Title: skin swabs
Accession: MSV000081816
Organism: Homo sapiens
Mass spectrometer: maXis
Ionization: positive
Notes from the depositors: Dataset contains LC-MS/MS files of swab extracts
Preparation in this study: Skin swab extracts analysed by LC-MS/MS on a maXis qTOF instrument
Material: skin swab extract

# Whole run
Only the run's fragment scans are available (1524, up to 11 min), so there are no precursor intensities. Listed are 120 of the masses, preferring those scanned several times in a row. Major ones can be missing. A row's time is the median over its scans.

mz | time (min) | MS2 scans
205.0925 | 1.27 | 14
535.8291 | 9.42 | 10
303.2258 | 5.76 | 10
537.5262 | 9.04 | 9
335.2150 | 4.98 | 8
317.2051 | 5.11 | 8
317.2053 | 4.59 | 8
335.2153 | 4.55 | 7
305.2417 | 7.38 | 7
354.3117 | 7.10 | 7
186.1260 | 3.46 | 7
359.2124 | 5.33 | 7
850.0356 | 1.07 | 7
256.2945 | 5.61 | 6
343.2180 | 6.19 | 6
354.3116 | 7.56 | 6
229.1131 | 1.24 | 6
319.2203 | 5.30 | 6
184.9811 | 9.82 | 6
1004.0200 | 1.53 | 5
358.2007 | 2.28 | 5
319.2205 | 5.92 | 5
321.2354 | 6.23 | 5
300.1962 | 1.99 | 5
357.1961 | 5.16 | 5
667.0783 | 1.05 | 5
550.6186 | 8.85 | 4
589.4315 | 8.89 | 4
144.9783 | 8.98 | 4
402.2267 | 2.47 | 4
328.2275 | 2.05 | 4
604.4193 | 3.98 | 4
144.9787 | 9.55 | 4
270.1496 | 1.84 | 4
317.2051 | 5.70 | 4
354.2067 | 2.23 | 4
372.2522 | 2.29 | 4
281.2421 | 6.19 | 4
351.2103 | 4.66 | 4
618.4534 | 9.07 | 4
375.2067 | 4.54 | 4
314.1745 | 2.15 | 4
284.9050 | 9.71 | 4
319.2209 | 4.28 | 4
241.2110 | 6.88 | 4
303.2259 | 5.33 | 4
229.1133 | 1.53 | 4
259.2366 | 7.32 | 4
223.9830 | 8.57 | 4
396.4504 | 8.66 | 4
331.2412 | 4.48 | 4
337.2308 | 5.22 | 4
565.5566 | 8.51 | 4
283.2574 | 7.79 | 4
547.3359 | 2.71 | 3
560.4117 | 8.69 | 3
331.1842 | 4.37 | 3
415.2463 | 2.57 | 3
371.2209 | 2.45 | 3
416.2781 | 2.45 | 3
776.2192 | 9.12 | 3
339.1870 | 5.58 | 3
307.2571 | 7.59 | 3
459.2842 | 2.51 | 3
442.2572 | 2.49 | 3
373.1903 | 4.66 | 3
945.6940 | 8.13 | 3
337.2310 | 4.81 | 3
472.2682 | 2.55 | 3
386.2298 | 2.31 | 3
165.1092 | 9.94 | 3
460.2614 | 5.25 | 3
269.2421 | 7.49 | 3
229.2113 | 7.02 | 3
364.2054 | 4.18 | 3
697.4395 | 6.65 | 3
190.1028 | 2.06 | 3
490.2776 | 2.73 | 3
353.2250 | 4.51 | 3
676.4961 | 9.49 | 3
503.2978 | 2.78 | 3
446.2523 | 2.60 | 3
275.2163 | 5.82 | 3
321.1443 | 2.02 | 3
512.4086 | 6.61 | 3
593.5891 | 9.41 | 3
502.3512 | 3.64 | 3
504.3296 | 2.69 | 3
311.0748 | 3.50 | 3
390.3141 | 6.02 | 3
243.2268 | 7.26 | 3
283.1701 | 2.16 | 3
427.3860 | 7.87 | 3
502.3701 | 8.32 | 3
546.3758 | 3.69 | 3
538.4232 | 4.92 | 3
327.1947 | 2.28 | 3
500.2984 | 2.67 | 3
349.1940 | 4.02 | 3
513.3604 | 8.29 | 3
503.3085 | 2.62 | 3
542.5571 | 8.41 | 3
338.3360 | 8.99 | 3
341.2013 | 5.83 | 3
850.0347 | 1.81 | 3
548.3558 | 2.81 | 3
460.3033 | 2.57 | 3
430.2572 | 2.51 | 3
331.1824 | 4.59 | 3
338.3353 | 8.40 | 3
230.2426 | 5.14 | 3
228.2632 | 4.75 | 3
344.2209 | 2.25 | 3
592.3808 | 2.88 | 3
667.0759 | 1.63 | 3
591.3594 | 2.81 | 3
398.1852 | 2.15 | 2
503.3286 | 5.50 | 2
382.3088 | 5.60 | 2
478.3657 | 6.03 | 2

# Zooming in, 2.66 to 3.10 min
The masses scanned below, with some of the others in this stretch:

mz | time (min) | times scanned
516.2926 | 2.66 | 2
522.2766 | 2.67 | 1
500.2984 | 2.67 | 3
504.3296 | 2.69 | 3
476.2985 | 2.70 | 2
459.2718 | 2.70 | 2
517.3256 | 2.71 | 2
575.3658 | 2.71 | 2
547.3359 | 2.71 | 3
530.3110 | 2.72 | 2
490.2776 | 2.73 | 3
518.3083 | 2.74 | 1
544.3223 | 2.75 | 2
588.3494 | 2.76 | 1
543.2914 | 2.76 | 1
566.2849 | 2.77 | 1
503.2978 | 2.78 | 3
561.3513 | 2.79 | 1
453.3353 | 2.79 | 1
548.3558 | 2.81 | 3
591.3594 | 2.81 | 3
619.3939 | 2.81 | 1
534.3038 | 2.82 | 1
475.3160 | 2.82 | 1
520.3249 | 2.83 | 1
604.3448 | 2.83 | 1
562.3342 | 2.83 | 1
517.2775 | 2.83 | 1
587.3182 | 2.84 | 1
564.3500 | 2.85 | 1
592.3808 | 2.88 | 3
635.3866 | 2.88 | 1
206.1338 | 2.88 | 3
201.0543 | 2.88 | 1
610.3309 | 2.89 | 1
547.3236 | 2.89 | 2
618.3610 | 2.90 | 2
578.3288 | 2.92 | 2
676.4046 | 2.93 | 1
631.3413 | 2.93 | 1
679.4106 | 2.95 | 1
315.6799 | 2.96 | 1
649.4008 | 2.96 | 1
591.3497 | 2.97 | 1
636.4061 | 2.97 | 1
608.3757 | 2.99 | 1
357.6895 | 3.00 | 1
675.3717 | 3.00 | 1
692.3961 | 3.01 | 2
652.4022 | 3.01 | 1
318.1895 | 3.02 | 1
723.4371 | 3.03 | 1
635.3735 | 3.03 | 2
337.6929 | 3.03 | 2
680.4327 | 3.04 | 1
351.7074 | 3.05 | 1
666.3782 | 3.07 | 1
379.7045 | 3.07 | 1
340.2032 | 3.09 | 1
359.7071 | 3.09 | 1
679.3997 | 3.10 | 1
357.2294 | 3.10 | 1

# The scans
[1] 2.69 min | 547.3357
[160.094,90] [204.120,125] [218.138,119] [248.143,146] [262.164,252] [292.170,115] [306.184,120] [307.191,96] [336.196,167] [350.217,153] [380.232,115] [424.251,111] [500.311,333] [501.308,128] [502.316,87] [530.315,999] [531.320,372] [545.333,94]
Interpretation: Best ion formula, uncertain: C24H51O13+. This scan alone may not settle the call. Much of the strong signal is not assigned to this ion.

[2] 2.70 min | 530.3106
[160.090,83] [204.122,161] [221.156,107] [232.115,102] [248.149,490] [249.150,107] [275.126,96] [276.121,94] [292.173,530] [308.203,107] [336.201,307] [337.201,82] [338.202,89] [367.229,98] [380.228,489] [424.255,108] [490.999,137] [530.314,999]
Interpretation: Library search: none. Formula candidates: C27H48NO7S+, score 0.17.

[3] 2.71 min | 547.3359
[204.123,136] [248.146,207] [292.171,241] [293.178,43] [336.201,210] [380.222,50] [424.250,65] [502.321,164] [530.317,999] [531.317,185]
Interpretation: Best ion formula, uncertain: C24H51O13+. This scan alone may not settle the call.

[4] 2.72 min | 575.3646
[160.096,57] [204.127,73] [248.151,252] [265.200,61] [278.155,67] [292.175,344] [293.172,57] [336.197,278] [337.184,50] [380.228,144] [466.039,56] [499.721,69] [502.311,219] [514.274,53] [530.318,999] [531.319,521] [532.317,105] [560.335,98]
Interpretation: Best ion formula, uncertain: C26H55O13+. Another ion of the same compound would help confirm this. Much of the strong signal is not assigned to this ion.

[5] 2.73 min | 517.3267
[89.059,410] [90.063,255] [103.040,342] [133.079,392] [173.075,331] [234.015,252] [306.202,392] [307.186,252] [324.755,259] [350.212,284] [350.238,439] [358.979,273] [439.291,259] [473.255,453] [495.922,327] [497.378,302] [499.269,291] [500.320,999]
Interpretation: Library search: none. Formula: undetermined. Small ions: 89.059 C4H9O2+. Commonly read as 89.059 (polyethylene glycol unit), though other structures fit.

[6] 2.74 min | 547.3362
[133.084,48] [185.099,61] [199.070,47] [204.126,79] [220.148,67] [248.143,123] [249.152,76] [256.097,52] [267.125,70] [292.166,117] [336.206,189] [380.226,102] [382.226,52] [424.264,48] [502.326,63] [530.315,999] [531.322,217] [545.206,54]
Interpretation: Best ion formula, uncertain: C24H51O13+. This scan alone may not settle the call.

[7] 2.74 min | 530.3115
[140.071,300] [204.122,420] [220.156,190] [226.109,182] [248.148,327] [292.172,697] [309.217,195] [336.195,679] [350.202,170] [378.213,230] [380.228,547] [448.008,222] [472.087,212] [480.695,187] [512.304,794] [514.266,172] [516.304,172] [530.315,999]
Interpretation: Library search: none. Formula: undetermined. Losses from the precursor: H2O to 512.304.

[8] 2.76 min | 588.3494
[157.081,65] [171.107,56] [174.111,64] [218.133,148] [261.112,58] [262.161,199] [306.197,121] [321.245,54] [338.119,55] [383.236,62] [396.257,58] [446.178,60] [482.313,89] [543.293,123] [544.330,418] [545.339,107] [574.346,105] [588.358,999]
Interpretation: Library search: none. Formula: undetermined. Losses from the precursor: HNCO to 545.339, C2H7N to 543.293.

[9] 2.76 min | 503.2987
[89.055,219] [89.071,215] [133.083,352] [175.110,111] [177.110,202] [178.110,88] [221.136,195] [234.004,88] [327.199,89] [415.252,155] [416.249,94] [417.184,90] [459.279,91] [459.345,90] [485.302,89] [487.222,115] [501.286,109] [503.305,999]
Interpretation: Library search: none. Formula: undetermined. Small ions: 89.071 C3H9N2O+.

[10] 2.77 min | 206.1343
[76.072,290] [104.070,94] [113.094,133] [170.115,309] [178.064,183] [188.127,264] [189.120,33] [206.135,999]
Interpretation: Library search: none. Formula: undetermined. Losses from the precursor: 2 H2O to 170.115.

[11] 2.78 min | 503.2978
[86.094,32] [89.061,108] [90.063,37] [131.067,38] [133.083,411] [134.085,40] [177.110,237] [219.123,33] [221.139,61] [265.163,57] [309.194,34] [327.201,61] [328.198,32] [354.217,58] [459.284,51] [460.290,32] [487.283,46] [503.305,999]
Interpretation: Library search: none. Formula: undetermined. Small ions: 89.061 C4H9O2+. Commonly read as 89.061 (polyethylene glycol unit), though other structures fit.

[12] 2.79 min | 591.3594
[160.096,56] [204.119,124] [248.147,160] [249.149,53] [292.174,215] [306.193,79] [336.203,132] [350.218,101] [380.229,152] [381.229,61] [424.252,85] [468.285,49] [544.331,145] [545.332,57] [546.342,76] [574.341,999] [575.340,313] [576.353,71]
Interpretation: Best ion formula, uncertain: C26H55O14+. This scan alone may not settle the call.

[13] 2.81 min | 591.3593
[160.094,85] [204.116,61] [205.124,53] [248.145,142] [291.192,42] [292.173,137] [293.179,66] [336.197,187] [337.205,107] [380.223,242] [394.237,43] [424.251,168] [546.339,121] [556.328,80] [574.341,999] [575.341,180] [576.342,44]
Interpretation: Best ion formula, uncertain: C26H55O14+. This scan alone may not settle the call.

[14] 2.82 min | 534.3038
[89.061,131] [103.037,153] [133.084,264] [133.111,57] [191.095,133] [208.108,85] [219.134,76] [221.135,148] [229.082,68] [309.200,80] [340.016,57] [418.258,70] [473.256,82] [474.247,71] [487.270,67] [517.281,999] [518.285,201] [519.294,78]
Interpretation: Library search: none. Formula candidates: C24H44N3O10+, score 0.09. Losses from the precursor: NH3 to 517.281. Small ions: 103.037 C4H7O3+, 89.061 C4H9O2+.

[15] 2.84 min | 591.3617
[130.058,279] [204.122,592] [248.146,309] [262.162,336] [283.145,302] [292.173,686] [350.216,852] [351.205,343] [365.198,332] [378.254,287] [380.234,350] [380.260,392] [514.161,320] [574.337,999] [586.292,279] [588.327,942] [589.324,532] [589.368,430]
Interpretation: Best ion formula, uncertain: C26H55O14+. This scan alone may not settle the call. Much of the strong signal is not assigned to this ion.

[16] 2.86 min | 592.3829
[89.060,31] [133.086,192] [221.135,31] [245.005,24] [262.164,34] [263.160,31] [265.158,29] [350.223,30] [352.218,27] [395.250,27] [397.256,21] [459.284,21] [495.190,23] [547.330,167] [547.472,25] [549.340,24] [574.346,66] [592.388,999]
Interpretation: Likely formula C26H54O13 ([M+NH4]+, ion C26H58NO13+). This scan alone may not settle the call.
Fragment ions: 89.060 C4H9O2+ | 133.086 C6H13O3+ | 262.164 C12H24NO5+ | 265.158 C19H21O+ | 459.284 C20H43O11+ | 547.330 C24H51O13+ (loss of C2H7N) | 592.388 C26H58NO13+ (precursor)

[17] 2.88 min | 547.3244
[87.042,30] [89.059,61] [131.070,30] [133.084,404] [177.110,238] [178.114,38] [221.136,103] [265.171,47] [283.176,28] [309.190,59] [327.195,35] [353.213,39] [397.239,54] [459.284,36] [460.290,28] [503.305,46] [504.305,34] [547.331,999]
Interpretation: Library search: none. Formula: undetermined. Small ions: 89.059 C4H9O2+, 87.042 C4H7O2+.

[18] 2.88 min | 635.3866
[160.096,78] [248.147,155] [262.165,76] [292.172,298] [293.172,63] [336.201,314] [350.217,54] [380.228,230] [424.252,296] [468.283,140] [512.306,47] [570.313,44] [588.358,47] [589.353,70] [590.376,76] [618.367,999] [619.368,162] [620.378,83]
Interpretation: Best ion formula, uncertain: C28H59O15+. This scan alone may not settle the call.

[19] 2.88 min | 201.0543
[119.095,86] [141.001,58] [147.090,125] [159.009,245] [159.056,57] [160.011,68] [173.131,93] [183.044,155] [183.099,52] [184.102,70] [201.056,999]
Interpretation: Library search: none. Formula: undetermined. Losses from the precursor: H2O to 183.044, C3H6 to 159.009.

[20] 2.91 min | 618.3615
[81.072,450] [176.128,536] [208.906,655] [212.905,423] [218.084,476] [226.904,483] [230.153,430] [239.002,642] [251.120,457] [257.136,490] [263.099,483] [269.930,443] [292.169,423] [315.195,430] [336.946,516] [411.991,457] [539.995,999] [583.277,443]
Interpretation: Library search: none. Formula: undetermined. Small ions: 81.072 C6H9+.

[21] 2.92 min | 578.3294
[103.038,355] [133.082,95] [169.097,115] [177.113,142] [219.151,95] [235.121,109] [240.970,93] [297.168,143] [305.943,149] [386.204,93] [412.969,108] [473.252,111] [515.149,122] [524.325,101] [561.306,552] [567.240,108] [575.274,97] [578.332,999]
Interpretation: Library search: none. Formula: undetermined. Losses from the precursor: NH3 to 561.306. Small ions: 103.038 C4H7O3+.

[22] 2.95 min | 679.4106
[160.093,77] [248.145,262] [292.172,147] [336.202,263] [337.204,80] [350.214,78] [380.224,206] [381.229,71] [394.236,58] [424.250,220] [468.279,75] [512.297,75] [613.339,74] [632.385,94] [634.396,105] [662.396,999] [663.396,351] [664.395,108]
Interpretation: Best ion formula, uncertain: C30H63O16+. This scan alone may not settle the call. Much of the strong signal is not assigned to this ion.

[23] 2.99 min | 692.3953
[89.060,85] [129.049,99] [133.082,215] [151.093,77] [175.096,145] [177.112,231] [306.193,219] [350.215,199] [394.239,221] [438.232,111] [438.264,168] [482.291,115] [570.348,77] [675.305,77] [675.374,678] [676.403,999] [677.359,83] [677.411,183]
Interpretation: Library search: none. Formula: undetermined. Losses from the precursor: NH3 to 675.374. Small ions: 89.060 C4H9O2+.

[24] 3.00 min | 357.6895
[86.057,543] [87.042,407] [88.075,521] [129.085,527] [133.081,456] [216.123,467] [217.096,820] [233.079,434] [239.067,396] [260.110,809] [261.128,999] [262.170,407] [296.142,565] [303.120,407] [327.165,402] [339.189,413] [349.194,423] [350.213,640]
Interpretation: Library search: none. Formula: undetermined. Small ions: 88.075 C4H10NO+, 87.042 C4H7O2+.

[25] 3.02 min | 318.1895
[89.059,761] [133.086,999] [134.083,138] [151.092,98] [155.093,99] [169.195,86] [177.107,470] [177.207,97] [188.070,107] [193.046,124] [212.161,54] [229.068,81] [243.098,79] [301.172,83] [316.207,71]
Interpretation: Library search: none. Formula: undetermined. Small ions: 89.059 C4H9O2+. Commonly read as 89.059 (polyethylene glycol unit), though other structures fit.

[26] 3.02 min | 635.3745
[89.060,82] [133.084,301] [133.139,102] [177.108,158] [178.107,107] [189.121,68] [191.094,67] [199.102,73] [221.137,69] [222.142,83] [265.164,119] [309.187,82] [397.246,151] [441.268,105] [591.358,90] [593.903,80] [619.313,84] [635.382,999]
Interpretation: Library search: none. Formula: undetermined. Small ions: 89.060 C4H9O2+. Commonly read as 89.060 (polyethylene glycol unit), though other structures fit.

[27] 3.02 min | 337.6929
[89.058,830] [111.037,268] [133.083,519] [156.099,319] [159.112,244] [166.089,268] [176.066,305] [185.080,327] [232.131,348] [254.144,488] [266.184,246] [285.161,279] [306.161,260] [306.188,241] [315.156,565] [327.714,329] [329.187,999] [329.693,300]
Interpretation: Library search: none. Formula: undetermined. Small ions: 89.058 C4H9O2+. Commonly read as 89.058 (polyethylene glycol unit), though other structures fit.

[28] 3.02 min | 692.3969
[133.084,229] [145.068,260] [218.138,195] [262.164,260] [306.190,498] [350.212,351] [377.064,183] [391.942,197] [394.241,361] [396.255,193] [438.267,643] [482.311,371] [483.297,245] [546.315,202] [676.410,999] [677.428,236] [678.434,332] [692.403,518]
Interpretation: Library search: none. Formula candidates: C37H58NO11+, score 0.08.

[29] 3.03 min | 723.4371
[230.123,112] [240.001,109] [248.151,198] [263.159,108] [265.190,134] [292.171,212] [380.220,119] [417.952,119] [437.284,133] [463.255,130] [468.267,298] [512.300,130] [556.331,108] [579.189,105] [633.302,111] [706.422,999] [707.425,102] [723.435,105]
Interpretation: Best ion formula, uncertain: C32H67O17+. This scan alone may not settle the call. Much of the strong signal is not assigned to this ion.

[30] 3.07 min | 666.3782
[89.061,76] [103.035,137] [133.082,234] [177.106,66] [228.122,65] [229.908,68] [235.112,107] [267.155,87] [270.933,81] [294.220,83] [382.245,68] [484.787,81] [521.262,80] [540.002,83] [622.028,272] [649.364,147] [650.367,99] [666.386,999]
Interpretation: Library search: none. Formula: undetermined. Small ions: 89.061 C4H9O2+. Commonly read as 89.061 (polyethylene glycol unit), though other structures fit.

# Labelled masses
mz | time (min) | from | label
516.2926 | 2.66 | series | probably a PEG-type polymer or detergent, in a series with steps of C2H4O
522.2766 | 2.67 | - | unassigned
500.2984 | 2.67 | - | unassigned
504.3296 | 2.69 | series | probably a PEG-type polymer or detergent, in a series with steps of C2H4O
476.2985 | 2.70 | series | probably a PEG-type polymer or detergent, in a series with steps of C2H4O
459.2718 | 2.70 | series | probably a PEG-type polymer or detergent, in a series with steps of C2H4O
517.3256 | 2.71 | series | probably a PEG-type polymer or detergent, in a series with steps of C2H4O
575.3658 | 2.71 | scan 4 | tentatively C26H55O13+ (the spectrum may be mixed), in a PEG-type series, so probably a contaminant
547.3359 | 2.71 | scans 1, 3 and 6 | tentatively C24H51O13+ (the spectrum may be mixed), in a PEG-type series, so probably a contaminant
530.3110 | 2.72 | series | probably a PEG-type polymer or detergent, in a series with steps of C2H4O
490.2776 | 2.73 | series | probably a PEG-type polymer or detergent, in a series with steps of C2H4O
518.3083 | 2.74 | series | probably a PEG-type polymer or detergent, in a series with steps of C2H4O
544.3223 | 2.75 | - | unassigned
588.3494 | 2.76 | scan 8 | unassigned
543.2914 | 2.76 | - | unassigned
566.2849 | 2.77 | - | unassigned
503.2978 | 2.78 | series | probably a PEG-type polymer or detergent, in a series with steps of C2H4O
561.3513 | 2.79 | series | probably a PEG-type polymer or detergent, in a series with steps of C2H4O
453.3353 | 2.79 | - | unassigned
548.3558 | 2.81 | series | probably a PEG-type polymer or detergent, in a series with steps of C2H4O
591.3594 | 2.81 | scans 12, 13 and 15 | tentatively C26H55O14+, in a PEG-type series, so probably a contaminant
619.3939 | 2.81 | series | probably a PEG-type polymer or detergent, in a series with steps of C2H4O
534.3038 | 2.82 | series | probably a PEG-type polymer or detergent, in a series with steps of C2H4O
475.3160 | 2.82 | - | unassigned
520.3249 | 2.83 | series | probably a PEG-type polymer or detergent, in a series with steps of C2H4O
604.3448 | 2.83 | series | probably a PEG-type polymer or detergent, in a series with steps of C2H4O
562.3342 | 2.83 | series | probably a PEG-type polymer or detergent, in a series with steps of C2H4O
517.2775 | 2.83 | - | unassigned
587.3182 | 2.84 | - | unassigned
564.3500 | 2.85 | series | probably a PEG-type polymer or detergent, in a series with steps of C2H4O
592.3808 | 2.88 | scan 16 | probably C26H54O13 [M+NH4]+, in a PEG-type series, so probably a contaminant
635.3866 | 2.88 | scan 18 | tentatively C28H59O15+, in a PEG-type series, so probably a contaminant
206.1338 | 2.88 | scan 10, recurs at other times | unassigned (perhaps background, or a peak's tail)
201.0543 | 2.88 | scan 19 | unassigned
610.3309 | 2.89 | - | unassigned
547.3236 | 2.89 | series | probably a PEG-type polymer or detergent, in a series with steps of C2H4O
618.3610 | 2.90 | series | probably a PEG-type polymer or detergent, in a series with steps of C2H4O
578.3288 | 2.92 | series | probably a PEG-type polymer or detergent, in a series with steps of C2H4O
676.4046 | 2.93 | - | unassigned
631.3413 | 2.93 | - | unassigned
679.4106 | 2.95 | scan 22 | tentatively C30H63O16+ (the spectrum may be mixed), in a PEG-type series, so probably a contaminant
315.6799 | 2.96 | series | probably a PEG-type polymer or detergent, in a series with steps of C2H4O
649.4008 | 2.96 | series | probably a PEG-type polymer or detergent, in a series with steps of C2H4O
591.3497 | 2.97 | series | probably a PEG-type polymer or detergent, in a series with steps of C2H4O
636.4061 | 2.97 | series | probably a PEG-type polymer or detergent, in a series with steps of C2H4O
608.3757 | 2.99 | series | probably a PEG-type polymer or detergent, in a series with steps of C2H4O
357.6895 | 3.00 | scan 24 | unassigned
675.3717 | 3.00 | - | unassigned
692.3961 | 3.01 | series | probably a PEG-type polymer or detergent, in a series with steps of C2H4O
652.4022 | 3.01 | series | probably a PEG-type polymer or detergent, in a series with steps of C2H4O
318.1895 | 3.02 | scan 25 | unassigned
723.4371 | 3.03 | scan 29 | tentatively C32H67O17+ (the spectrum may be mixed), in a PEG-type series, so probably a contaminant
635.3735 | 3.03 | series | probably a PEG-type polymer or detergent, in a series with steps of C2H4O
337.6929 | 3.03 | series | probably a PEG-type polymer or detergent, in a series with steps of C2H4O
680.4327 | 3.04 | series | probably a PEG-type polymer or detergent, in a series with steps of C2H4O
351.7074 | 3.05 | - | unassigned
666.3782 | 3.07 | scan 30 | unassigned
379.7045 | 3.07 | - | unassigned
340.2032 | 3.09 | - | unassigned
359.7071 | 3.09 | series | probably a PEG-type polymer or detergent, in a series with steps of C2H4O
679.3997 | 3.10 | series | probably a PEG-type polymer or detergent, in a series with steps of C2H4O
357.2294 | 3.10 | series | probably a PEG-type polymer or detergent, in a series with steps of C2H4O